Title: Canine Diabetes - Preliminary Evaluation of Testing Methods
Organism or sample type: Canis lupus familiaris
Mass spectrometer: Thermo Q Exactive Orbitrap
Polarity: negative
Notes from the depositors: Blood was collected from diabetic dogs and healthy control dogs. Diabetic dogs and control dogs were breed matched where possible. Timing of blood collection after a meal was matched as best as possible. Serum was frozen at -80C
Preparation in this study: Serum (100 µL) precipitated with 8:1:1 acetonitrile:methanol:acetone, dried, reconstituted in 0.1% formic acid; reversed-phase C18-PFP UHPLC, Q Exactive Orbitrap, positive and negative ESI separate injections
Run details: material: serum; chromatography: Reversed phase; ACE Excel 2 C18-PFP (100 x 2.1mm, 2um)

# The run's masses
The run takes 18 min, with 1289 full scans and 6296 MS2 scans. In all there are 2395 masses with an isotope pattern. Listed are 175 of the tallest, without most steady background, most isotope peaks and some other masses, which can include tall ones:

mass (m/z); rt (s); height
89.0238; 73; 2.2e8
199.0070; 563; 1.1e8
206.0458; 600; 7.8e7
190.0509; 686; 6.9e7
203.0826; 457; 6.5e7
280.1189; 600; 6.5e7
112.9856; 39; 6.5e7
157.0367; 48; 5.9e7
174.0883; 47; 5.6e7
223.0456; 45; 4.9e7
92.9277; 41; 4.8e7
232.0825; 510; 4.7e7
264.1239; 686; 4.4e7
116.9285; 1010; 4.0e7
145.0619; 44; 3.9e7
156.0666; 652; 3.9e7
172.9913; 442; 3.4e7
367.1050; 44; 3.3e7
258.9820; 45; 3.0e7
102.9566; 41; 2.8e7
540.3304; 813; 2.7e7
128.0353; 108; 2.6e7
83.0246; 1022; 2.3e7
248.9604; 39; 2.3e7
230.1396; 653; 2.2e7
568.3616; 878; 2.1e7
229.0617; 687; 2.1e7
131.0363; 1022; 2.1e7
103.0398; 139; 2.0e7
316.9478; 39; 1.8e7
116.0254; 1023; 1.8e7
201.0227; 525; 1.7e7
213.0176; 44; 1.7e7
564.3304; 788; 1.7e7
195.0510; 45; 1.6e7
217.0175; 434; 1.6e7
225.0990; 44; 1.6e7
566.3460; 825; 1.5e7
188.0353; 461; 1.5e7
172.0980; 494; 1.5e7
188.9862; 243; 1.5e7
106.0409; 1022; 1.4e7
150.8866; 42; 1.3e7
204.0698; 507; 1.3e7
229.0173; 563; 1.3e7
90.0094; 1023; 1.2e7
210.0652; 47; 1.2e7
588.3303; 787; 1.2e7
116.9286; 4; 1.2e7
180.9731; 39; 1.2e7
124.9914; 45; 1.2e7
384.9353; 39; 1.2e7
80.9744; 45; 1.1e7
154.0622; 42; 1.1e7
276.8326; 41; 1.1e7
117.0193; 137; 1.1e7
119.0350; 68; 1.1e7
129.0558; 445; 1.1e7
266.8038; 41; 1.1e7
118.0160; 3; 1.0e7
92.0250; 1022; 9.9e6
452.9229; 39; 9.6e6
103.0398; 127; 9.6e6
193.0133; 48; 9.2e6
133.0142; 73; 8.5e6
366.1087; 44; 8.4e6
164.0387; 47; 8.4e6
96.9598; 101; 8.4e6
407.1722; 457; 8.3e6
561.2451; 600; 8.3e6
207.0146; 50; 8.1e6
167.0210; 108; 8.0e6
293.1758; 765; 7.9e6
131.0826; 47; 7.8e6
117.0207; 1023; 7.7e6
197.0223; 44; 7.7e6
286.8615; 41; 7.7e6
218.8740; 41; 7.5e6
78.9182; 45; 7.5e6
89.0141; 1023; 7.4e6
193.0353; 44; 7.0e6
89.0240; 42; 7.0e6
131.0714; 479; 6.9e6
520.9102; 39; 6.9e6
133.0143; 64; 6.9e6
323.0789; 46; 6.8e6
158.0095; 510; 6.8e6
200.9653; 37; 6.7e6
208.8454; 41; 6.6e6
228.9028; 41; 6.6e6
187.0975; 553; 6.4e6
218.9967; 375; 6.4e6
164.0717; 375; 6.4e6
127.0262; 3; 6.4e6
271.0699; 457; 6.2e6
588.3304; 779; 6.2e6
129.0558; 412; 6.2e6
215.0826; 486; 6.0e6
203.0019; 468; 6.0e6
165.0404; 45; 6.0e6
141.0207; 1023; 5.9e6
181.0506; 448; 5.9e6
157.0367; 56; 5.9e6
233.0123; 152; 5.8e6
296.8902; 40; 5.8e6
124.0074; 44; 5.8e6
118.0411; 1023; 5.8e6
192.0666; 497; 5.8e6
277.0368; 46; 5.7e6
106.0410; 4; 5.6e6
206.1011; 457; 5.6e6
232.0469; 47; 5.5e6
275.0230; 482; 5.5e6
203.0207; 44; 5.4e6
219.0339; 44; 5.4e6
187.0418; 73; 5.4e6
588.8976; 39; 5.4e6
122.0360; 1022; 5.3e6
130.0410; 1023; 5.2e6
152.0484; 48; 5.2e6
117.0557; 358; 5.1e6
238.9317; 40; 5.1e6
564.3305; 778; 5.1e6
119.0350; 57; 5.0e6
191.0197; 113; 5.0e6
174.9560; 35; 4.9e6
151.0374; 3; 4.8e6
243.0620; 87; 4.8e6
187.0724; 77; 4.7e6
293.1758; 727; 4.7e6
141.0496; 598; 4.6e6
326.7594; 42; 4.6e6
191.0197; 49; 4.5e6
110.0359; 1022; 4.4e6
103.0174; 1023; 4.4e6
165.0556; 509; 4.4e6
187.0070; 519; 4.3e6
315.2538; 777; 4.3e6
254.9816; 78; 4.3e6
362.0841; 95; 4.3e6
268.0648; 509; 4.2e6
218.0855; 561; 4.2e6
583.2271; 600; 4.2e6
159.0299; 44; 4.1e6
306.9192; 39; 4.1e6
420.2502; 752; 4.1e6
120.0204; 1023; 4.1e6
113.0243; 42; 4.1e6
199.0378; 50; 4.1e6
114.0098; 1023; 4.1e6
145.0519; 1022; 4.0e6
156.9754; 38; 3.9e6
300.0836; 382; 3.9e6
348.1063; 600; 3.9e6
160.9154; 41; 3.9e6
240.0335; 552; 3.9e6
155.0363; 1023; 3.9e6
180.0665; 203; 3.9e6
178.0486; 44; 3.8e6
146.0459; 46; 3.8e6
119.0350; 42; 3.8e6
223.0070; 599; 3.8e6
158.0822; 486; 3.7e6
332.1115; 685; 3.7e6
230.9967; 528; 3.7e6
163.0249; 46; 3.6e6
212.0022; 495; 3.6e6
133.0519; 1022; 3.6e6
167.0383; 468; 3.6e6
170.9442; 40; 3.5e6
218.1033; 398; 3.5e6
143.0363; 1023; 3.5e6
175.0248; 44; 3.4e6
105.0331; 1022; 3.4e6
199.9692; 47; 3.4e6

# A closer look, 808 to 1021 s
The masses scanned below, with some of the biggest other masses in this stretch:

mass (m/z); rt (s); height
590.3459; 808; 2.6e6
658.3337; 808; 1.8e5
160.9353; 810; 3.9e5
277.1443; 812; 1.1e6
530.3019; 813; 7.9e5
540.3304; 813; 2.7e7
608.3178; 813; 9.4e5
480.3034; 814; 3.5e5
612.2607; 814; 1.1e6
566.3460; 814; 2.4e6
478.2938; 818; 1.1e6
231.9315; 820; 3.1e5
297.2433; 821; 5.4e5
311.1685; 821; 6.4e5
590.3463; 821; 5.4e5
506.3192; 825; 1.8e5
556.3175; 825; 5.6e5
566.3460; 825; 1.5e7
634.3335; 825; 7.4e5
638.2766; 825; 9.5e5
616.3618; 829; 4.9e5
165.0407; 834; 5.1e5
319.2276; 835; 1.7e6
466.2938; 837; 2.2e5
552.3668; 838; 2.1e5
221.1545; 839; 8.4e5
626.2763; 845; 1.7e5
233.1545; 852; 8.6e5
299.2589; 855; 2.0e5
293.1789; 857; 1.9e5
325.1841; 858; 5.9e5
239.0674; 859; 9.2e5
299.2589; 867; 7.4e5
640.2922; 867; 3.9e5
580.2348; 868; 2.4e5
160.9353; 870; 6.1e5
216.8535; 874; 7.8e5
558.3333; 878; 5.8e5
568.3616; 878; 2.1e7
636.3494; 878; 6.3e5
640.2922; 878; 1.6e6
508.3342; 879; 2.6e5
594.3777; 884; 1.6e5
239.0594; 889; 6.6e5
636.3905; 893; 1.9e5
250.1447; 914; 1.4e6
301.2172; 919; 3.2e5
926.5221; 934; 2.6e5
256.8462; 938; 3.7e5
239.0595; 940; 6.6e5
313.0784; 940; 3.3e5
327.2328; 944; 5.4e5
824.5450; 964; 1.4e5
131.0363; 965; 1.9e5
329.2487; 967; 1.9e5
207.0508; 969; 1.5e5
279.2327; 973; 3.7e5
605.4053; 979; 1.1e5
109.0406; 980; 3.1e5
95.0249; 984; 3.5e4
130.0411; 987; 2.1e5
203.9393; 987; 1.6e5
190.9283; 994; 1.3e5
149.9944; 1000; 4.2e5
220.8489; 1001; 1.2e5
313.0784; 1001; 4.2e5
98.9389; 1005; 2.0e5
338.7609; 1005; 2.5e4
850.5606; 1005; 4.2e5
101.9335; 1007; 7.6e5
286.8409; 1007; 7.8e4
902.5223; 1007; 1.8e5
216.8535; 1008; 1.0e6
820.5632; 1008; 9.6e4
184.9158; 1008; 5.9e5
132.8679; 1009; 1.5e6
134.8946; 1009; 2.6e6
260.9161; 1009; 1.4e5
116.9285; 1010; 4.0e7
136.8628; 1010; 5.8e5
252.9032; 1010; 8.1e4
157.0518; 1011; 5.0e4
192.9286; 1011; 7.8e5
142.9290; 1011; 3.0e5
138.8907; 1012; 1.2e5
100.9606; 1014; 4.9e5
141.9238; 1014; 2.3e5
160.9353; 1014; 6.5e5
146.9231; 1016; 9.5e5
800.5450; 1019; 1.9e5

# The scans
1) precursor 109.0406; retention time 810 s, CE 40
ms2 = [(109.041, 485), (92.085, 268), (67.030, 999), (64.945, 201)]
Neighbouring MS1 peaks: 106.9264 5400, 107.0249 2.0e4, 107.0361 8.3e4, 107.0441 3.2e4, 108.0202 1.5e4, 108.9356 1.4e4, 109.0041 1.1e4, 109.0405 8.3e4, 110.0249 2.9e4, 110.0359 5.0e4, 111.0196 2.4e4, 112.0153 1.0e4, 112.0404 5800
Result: C5H5N2O-; most likely C5H6N2O as [M-H]-. No structure assigned. Confidence 0.81.
Peak formulas, by exact mass:
109.041: C5H5N2O- (precursor)
67.030: C3H3N2- loss of C2H2O

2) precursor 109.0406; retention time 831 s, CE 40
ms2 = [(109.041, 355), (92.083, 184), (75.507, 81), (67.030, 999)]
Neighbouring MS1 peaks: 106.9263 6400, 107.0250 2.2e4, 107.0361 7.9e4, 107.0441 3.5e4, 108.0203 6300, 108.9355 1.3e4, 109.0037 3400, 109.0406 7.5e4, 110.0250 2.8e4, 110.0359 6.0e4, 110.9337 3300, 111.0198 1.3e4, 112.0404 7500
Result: C5H5N2O-; most likely C5H6N2O as [M-H]-. No structure assigned. Confidence 0.98.
Peak formulas, by exact mass:
109.041: C5H5N2O- (precursor)
67.030: C3H3N2- loss of C2H2O

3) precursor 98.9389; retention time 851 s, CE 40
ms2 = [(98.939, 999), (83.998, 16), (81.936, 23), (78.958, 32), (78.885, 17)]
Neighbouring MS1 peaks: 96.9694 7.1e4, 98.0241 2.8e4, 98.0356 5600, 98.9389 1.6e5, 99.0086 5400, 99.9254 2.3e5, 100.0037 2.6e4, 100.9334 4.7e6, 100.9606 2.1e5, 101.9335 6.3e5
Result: Reads as inorganic or metal-containing ion. Confidence 0.65.

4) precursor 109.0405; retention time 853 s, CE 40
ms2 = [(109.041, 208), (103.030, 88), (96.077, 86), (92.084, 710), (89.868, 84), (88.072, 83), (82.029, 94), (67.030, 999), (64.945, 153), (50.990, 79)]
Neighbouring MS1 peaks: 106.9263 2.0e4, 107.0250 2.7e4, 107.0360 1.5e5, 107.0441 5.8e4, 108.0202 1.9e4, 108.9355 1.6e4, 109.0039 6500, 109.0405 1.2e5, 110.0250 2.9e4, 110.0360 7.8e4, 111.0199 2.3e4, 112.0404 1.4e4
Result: C5H5N2O-; most likely C5H6N2O as [M-H]-. No structure assigned. A better scan would help confirm this. Confidence 0.77.
Peak formulas, by exact mass:
109.041: C5H5N2O- (precursor)
82.029: C4H4NO- loss of HCN
67.030: C3H3N2- loss of C2H2O

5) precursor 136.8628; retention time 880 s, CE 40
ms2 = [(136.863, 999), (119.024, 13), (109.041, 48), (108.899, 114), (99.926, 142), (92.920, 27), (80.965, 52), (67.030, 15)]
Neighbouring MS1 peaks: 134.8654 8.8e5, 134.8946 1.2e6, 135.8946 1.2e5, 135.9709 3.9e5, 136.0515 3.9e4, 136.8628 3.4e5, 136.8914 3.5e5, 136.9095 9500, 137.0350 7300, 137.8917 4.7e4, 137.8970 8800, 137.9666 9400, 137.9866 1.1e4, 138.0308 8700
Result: Reads as inorganic or metal-containing ion. Confidence 0.80. The spectrum may be mixed.

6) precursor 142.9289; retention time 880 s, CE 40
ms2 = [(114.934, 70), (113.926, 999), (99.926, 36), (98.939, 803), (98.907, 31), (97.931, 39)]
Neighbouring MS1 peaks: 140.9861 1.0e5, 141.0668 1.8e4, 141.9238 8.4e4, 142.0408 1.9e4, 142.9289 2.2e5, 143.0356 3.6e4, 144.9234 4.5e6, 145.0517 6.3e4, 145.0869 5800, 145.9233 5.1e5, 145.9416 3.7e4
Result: Reads as inorganic or metal-containing ion. Confidence 0.80.

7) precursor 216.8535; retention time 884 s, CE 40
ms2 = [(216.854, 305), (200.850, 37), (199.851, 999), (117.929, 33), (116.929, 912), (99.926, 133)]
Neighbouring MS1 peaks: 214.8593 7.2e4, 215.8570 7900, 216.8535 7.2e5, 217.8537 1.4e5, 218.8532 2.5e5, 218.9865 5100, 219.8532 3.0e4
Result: Reads as inorganic or metal-containing ion. Confidence 0.80.

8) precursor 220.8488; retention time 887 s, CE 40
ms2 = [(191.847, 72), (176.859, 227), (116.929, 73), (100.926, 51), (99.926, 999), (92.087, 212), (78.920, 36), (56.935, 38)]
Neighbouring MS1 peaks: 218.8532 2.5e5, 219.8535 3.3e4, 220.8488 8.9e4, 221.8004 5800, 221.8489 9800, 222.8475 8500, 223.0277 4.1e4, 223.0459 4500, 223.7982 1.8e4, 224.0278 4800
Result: Reads as inorganic or metal-containing ion. Confidence 0.80.

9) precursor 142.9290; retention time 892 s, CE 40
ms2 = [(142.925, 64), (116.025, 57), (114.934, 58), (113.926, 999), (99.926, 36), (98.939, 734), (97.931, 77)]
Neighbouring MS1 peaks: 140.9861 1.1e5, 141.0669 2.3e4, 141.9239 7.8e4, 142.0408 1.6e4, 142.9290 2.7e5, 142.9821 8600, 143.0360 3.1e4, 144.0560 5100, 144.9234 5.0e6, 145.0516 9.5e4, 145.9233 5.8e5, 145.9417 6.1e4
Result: Reads as inorganic or metal-containing ion. Confidence 0.80.

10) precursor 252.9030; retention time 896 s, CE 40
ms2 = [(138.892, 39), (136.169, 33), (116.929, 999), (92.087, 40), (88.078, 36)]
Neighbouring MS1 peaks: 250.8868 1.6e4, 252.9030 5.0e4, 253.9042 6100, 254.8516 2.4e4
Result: Reads as inorganic or metal-containing ion. Confidence 0.80.

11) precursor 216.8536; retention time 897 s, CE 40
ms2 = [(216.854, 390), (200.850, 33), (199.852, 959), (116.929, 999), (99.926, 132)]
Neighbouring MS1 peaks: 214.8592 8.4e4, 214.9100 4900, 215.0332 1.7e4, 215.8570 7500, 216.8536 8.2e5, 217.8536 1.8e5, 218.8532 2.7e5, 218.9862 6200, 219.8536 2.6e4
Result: Reads as inorganic or metal-containing ion. Confidence 0.80.

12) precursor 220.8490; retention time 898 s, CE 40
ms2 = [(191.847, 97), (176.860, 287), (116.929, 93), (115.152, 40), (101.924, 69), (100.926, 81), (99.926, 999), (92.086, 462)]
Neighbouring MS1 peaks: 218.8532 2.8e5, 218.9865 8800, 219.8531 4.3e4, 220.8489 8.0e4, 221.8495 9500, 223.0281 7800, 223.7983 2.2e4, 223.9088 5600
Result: Reads as inorganic or metal-containing ion. Confidence 0.80.

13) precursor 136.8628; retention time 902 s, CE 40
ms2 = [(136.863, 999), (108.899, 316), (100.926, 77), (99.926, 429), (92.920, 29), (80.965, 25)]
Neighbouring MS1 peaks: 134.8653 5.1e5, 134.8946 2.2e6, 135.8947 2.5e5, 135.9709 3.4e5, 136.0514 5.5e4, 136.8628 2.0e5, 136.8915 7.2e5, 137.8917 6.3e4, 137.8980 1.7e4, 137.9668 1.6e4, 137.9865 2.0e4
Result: Reads as inorganic or metal-containing ion. Confidence 0.80. The spectrum may be mixed.

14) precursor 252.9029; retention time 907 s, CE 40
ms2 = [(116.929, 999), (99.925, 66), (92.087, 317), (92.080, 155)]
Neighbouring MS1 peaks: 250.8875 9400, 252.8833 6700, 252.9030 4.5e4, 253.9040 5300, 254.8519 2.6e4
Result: Reads as inorganic or metal-containing ion. A better scan would help confirm this. Confidence 0.78.

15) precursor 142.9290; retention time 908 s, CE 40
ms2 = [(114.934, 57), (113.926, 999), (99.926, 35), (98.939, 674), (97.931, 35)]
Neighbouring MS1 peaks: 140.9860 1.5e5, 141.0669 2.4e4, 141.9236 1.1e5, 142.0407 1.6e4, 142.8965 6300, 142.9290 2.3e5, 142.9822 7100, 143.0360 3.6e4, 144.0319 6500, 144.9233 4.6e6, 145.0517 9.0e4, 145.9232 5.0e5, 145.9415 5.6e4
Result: Reads as inorganic or metal-containing ion. Confidence 0.80.

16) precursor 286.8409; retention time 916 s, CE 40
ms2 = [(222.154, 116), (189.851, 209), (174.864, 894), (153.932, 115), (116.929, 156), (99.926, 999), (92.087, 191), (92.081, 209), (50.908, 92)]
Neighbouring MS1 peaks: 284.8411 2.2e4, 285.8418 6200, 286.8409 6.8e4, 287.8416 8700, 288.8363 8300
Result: Reads as inorganic or metal-containing ion. Confidence 0.80.

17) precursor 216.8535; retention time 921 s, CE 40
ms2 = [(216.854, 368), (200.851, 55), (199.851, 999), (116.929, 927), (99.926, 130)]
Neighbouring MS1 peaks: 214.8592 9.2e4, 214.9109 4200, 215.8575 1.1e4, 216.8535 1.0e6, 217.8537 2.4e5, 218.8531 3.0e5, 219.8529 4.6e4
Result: Reads as inorganic or metal-containing ion. Confidence 0.80.

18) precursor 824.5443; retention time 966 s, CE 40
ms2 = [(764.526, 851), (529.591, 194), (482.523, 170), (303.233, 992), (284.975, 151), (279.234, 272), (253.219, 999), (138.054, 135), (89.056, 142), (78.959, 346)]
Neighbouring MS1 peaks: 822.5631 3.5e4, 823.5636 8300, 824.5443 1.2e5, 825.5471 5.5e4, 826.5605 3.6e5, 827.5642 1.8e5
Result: Fragments are those of a phosphatidylcholine. Mass fits PC 16:1_20:4, C44H78NO8P, as [M+HCOO]-.
Peak formulas, by exact mass:
303.233: C20H31O2-
279.234: C18H31O2-
78.959: O3P-

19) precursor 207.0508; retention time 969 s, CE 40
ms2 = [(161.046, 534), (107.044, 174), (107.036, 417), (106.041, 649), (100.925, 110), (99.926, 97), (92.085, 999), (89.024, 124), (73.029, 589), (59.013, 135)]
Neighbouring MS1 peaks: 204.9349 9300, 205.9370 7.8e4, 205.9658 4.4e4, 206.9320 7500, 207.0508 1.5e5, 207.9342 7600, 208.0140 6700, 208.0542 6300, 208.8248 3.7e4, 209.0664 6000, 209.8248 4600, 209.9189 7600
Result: Composition C7H11O7-; not identified further. A better scan would help confirm this. Much of the strong signal is not assigned to this ion.

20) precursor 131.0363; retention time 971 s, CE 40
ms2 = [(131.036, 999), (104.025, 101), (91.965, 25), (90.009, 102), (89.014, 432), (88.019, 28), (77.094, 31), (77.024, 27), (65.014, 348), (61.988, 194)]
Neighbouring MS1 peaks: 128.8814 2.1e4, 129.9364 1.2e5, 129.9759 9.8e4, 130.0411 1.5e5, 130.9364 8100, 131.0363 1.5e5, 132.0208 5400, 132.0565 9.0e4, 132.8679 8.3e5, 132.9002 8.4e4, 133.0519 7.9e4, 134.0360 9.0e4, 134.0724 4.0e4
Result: Composition C6H3N4-; not identified further. Confidence 1.00. Class: Organonitrogen compounds.
Peak formulas, by exact mass:
131.036: C6H3N4- (precursor)
90.009: C4N3- loss of C2H3N
65.014: C3HN2- loss of C3H2N2

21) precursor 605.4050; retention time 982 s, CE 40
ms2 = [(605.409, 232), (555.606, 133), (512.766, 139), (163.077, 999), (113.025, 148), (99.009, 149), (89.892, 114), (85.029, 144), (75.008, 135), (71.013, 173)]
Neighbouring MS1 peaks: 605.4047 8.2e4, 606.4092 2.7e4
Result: C35H57O8-; most likely C35H58O8 as [M-H]-. No structure assigned. Confidence 0.94.
Ranked candidates for C35H58O8 [M-H]-:
Cc1c(C)c2c(c(C)c1OC1OC(C(=O)O)C(O)C(O)C1O)CCC(C)(CCCC(C)CCCC(C)CCCC(C)C)O2 (in silico): 0.16
not listed: 0.84
Peak formulas, by exact mass:
605.409: C35H57O8- (precursor)
163.077: C10H11O2-
113.025: C5H5O3-
99.009: C4H3O3-
85.029: C4H5O2-
75.008: C2H3O3-
71.013: C3H3O2-

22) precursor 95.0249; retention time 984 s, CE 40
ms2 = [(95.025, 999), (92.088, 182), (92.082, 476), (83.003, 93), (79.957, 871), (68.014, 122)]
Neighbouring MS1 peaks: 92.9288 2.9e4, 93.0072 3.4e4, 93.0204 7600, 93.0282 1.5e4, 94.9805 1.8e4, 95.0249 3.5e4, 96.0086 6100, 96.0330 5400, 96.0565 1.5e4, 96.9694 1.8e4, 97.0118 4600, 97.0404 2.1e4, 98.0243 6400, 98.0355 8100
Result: Neutral losses: HCN to 68.014. No confident formula. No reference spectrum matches.

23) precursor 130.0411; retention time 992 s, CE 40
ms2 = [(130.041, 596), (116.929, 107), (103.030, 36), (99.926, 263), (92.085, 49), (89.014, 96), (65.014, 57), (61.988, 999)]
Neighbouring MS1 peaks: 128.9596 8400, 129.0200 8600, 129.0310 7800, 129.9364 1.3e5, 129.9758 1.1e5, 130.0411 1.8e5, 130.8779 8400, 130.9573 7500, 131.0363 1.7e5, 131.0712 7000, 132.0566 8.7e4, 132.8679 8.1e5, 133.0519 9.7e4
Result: Tentative composition C7H4N3-. Much of the strong signal is not assigned to this ion. The spectrum may be mixed.

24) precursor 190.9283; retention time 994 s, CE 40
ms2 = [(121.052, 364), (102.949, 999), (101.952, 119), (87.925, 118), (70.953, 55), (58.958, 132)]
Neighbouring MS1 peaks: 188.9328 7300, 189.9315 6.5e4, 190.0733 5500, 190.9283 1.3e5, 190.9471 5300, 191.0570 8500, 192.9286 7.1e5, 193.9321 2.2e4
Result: Reads as inorganic or metal-containing ion. Confidence 0.80.

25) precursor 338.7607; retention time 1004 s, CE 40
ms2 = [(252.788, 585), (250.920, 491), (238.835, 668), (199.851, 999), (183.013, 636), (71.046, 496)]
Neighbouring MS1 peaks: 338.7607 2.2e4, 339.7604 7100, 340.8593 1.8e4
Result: Reads as inorganic or metal-containing ion. Confidence 0.65.

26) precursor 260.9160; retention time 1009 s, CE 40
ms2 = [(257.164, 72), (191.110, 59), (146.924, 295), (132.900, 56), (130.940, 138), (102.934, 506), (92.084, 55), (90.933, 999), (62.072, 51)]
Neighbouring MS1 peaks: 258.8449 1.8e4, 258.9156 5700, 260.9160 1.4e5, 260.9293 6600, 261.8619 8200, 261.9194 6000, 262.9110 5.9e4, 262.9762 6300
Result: Reads as inorganic or metal-containing ion. Confidence 0.80.

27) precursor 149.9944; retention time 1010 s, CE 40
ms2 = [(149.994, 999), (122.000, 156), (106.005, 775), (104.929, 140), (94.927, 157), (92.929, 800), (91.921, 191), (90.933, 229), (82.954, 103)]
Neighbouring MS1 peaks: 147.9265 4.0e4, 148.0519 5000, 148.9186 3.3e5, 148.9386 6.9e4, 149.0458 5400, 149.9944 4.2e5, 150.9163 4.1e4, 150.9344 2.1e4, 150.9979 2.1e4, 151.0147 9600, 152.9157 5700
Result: Reads as inorganic or metal-containing ion. Confidence 0.80.

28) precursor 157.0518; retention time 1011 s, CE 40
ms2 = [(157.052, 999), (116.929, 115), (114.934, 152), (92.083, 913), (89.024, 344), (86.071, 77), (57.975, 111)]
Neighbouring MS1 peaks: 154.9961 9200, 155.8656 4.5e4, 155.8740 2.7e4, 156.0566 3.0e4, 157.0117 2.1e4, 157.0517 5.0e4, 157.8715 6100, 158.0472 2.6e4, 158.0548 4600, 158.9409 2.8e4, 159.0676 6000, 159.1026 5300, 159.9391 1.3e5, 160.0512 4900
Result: Composition C8H5N4-; not identified further. A better scan would help confirm this. Much of the strong signal is not assigned to this ion.

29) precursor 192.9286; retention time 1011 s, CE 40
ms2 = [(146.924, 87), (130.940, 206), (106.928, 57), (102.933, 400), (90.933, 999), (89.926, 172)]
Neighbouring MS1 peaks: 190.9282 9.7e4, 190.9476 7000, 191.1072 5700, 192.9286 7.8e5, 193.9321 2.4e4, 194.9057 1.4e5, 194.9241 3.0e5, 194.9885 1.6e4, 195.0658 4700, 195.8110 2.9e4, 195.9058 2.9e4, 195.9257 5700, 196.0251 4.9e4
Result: Reads as inorganic or metal-containing ion. Confidence 0.80.

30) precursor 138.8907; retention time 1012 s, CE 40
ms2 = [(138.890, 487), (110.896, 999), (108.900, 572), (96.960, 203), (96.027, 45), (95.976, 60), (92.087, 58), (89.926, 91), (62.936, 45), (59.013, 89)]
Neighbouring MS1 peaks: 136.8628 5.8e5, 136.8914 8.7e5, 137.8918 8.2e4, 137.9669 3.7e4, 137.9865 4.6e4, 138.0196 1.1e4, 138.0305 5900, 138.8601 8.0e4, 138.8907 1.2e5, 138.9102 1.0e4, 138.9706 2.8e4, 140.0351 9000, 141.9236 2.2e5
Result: Reads as inorganic or metal-containing ion. Confidence 0.65.

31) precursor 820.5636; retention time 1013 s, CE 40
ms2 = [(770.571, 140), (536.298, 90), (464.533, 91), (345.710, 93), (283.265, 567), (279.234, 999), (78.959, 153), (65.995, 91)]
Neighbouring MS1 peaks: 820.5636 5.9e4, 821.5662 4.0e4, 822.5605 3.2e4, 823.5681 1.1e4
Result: Tentatively the lipid PC 36:2 (C44H84NO8P, [M+Cl]-). Confidence 0.65.
Peak formulas, by exact mass:
283.265: C18H35O2-
279.234: C18H31O2-

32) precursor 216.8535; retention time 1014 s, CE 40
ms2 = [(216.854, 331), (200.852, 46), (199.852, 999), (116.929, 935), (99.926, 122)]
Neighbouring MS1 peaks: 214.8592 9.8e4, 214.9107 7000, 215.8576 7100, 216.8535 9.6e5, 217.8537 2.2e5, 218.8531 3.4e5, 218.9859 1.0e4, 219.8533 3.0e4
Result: Reads as inorganic or metal-containing ion. Confidence 0.80.

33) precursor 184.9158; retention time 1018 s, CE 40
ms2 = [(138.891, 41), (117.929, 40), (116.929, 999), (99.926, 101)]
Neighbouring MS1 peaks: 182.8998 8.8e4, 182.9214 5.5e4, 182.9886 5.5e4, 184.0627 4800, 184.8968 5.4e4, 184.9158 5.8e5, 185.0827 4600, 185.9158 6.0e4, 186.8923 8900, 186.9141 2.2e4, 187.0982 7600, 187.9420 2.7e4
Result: Reads as inorganic or metal-containing ion. Confidence 0.80.

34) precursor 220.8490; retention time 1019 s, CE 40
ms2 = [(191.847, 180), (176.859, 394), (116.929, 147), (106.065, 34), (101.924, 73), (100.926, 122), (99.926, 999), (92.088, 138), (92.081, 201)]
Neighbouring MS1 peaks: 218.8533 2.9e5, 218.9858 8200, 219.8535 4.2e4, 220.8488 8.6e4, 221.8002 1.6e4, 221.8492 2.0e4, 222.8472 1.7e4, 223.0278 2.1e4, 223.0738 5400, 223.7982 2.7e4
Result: Reads as inorganic or metal-containing ion. Confidence 0.80.

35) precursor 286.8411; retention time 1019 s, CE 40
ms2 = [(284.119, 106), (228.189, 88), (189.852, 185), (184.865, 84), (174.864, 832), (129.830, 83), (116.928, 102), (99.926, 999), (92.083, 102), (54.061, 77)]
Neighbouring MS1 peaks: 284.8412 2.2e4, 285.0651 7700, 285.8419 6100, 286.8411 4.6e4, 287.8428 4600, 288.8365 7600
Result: Reads as inorganic or metal-containing ion. Confidence 0.80.

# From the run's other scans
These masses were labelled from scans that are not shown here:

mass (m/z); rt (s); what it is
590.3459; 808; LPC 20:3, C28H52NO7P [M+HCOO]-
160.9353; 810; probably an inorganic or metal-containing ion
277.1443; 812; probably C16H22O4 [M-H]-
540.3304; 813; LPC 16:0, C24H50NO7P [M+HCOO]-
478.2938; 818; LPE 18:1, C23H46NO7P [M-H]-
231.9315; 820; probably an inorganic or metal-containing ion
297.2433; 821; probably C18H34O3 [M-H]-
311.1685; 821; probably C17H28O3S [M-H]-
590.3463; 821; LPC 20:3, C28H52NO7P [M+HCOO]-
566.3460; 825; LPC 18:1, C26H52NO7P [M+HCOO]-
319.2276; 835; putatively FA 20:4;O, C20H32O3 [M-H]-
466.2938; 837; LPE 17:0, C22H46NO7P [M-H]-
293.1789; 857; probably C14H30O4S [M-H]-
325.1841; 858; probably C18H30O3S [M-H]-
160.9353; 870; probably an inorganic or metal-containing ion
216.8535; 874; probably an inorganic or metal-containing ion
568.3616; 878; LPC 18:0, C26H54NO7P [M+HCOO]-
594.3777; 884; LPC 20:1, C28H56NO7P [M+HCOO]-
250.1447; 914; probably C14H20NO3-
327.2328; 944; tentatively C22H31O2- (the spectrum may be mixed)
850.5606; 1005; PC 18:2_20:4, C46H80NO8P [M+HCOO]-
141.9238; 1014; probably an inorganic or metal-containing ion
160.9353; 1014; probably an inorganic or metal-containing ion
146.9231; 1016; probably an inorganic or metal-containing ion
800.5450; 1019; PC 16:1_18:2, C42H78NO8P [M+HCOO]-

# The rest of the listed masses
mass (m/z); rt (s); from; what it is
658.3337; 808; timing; probably [M+HCOO+HCOONa]- of the molecule that gives 590.3459 (LPC 20:3)
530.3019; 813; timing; probably [M+Cl]- of the molecule that gives 540.3304 (LPC 16:0)
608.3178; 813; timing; probably [M+HCOO+HCOONa]- of the molecule that gives 540.3304 (LPC 16:0)
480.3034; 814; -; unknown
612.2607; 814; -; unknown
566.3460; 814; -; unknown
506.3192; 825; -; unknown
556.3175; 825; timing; probably [M+Cl]- of the molecule that gives 566.3460 (LPC 18:1)
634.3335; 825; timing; probably [M+HCOO+HCOONa]- of the molecule that gives 566.3460 (LPC 18:1)
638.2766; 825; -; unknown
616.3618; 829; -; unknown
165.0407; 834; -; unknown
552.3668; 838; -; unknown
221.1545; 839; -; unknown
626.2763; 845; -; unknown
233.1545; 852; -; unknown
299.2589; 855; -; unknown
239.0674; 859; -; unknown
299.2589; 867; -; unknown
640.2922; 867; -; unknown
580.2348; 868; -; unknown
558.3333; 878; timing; probably [M+Cl]- of the molecule that gives 568.3616 (LPC 18:0)
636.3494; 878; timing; probably [M+HCOO+HCOONa]- of the molecule that gives 568.3616 (LPC 18:0)
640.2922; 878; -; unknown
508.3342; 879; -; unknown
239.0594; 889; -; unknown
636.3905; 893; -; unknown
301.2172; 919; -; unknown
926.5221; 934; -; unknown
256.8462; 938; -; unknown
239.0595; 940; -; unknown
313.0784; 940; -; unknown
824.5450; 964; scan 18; PC 16:1_20:4, C44H78NO8P [M+HCOO]-
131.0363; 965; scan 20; C6H3N4-
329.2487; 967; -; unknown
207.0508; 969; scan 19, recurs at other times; probably C7H11O7- (the spectrum may be mixed) (perhaps background, or a peak's tail)
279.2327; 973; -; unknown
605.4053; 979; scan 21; probably C35H58O8 [M-H]-
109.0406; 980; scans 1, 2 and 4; probably C5H6N2O [M-H]-
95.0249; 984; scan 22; unknown
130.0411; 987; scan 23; tentatively C7H4N3- (the spectrum may be mixed)
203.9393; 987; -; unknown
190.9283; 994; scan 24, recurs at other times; probably an inorganic or metal-containing ion (perhaps background, or a peak's tail)
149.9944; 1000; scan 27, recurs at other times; probably an inorganic or metal-containing ion (perhaps background, or a peak's tail)
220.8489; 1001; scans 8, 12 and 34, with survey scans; probably an isotope peak of 218.8532
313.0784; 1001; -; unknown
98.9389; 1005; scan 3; probably an inorganic or metal-containing ion
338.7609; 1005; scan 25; probably an inorganic or metal-containing ion
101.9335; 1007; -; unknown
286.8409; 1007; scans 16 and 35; probably an inorganic or metal-containing ion
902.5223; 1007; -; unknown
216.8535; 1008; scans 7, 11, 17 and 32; probably an inorganic or metal-containing ion
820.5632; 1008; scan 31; tentatively PC 36:2, C44H84NO8P [M+Cl]-
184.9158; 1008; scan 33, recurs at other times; probably an inorganic or metal-containing ion (perhaps background, or a peak's tail)
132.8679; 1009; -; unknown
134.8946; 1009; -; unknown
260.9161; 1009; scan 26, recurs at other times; probably an inorganic or metal-containing ion (perhaps background, or a peak's tail)
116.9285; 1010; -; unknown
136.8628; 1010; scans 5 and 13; probably an inorganic or metal-containing ion
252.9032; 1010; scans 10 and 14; probably an inorganic or metal-containing ion
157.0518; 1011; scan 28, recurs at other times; probably C8H5N4- (the spectrum may be mixed) (perhaps background, or a peak's tail)
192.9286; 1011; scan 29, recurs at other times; probably an inorganic or metal-containing ion (perhaps background, or a peak's tail)
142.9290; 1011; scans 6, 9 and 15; probably an inorganic or metal-containing ion
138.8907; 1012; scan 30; probably an inorganic or metal-containing ion
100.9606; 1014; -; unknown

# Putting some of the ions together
- At 808 s, 2 masses probably come from one molecule, LPC 20:3 (C28H52NO7P): 590.3459 [M+HCOO]- and 658.3337 [M+HCOO+HCOONa]-.
- At 813 s, 3 masses probably come from one molecule, LPC 16:0 (C24H50NO7P): 540.3304 [M+HCOO]-, 530.3019 [M+Cl]- and 608.3178 [M+HCOO+HCOONa]-.
- At 825 s, 3 masses probably come from one molecule, LPC 18:1 (C26H52NO7P): 566.3460 [M+HCOO]-, 556.3175 [M+Cl]- and 634.3335 [M+HCOO+HCOONa]-.
- At 878 s, 3 masses probably come from one molecule, LPC 18:0 (C26H54NO7P): 568.3616 [M+HCOO]-, 558.3333 [M+Cl]- and 636.3494 [M+HCOO+HCOONa]-.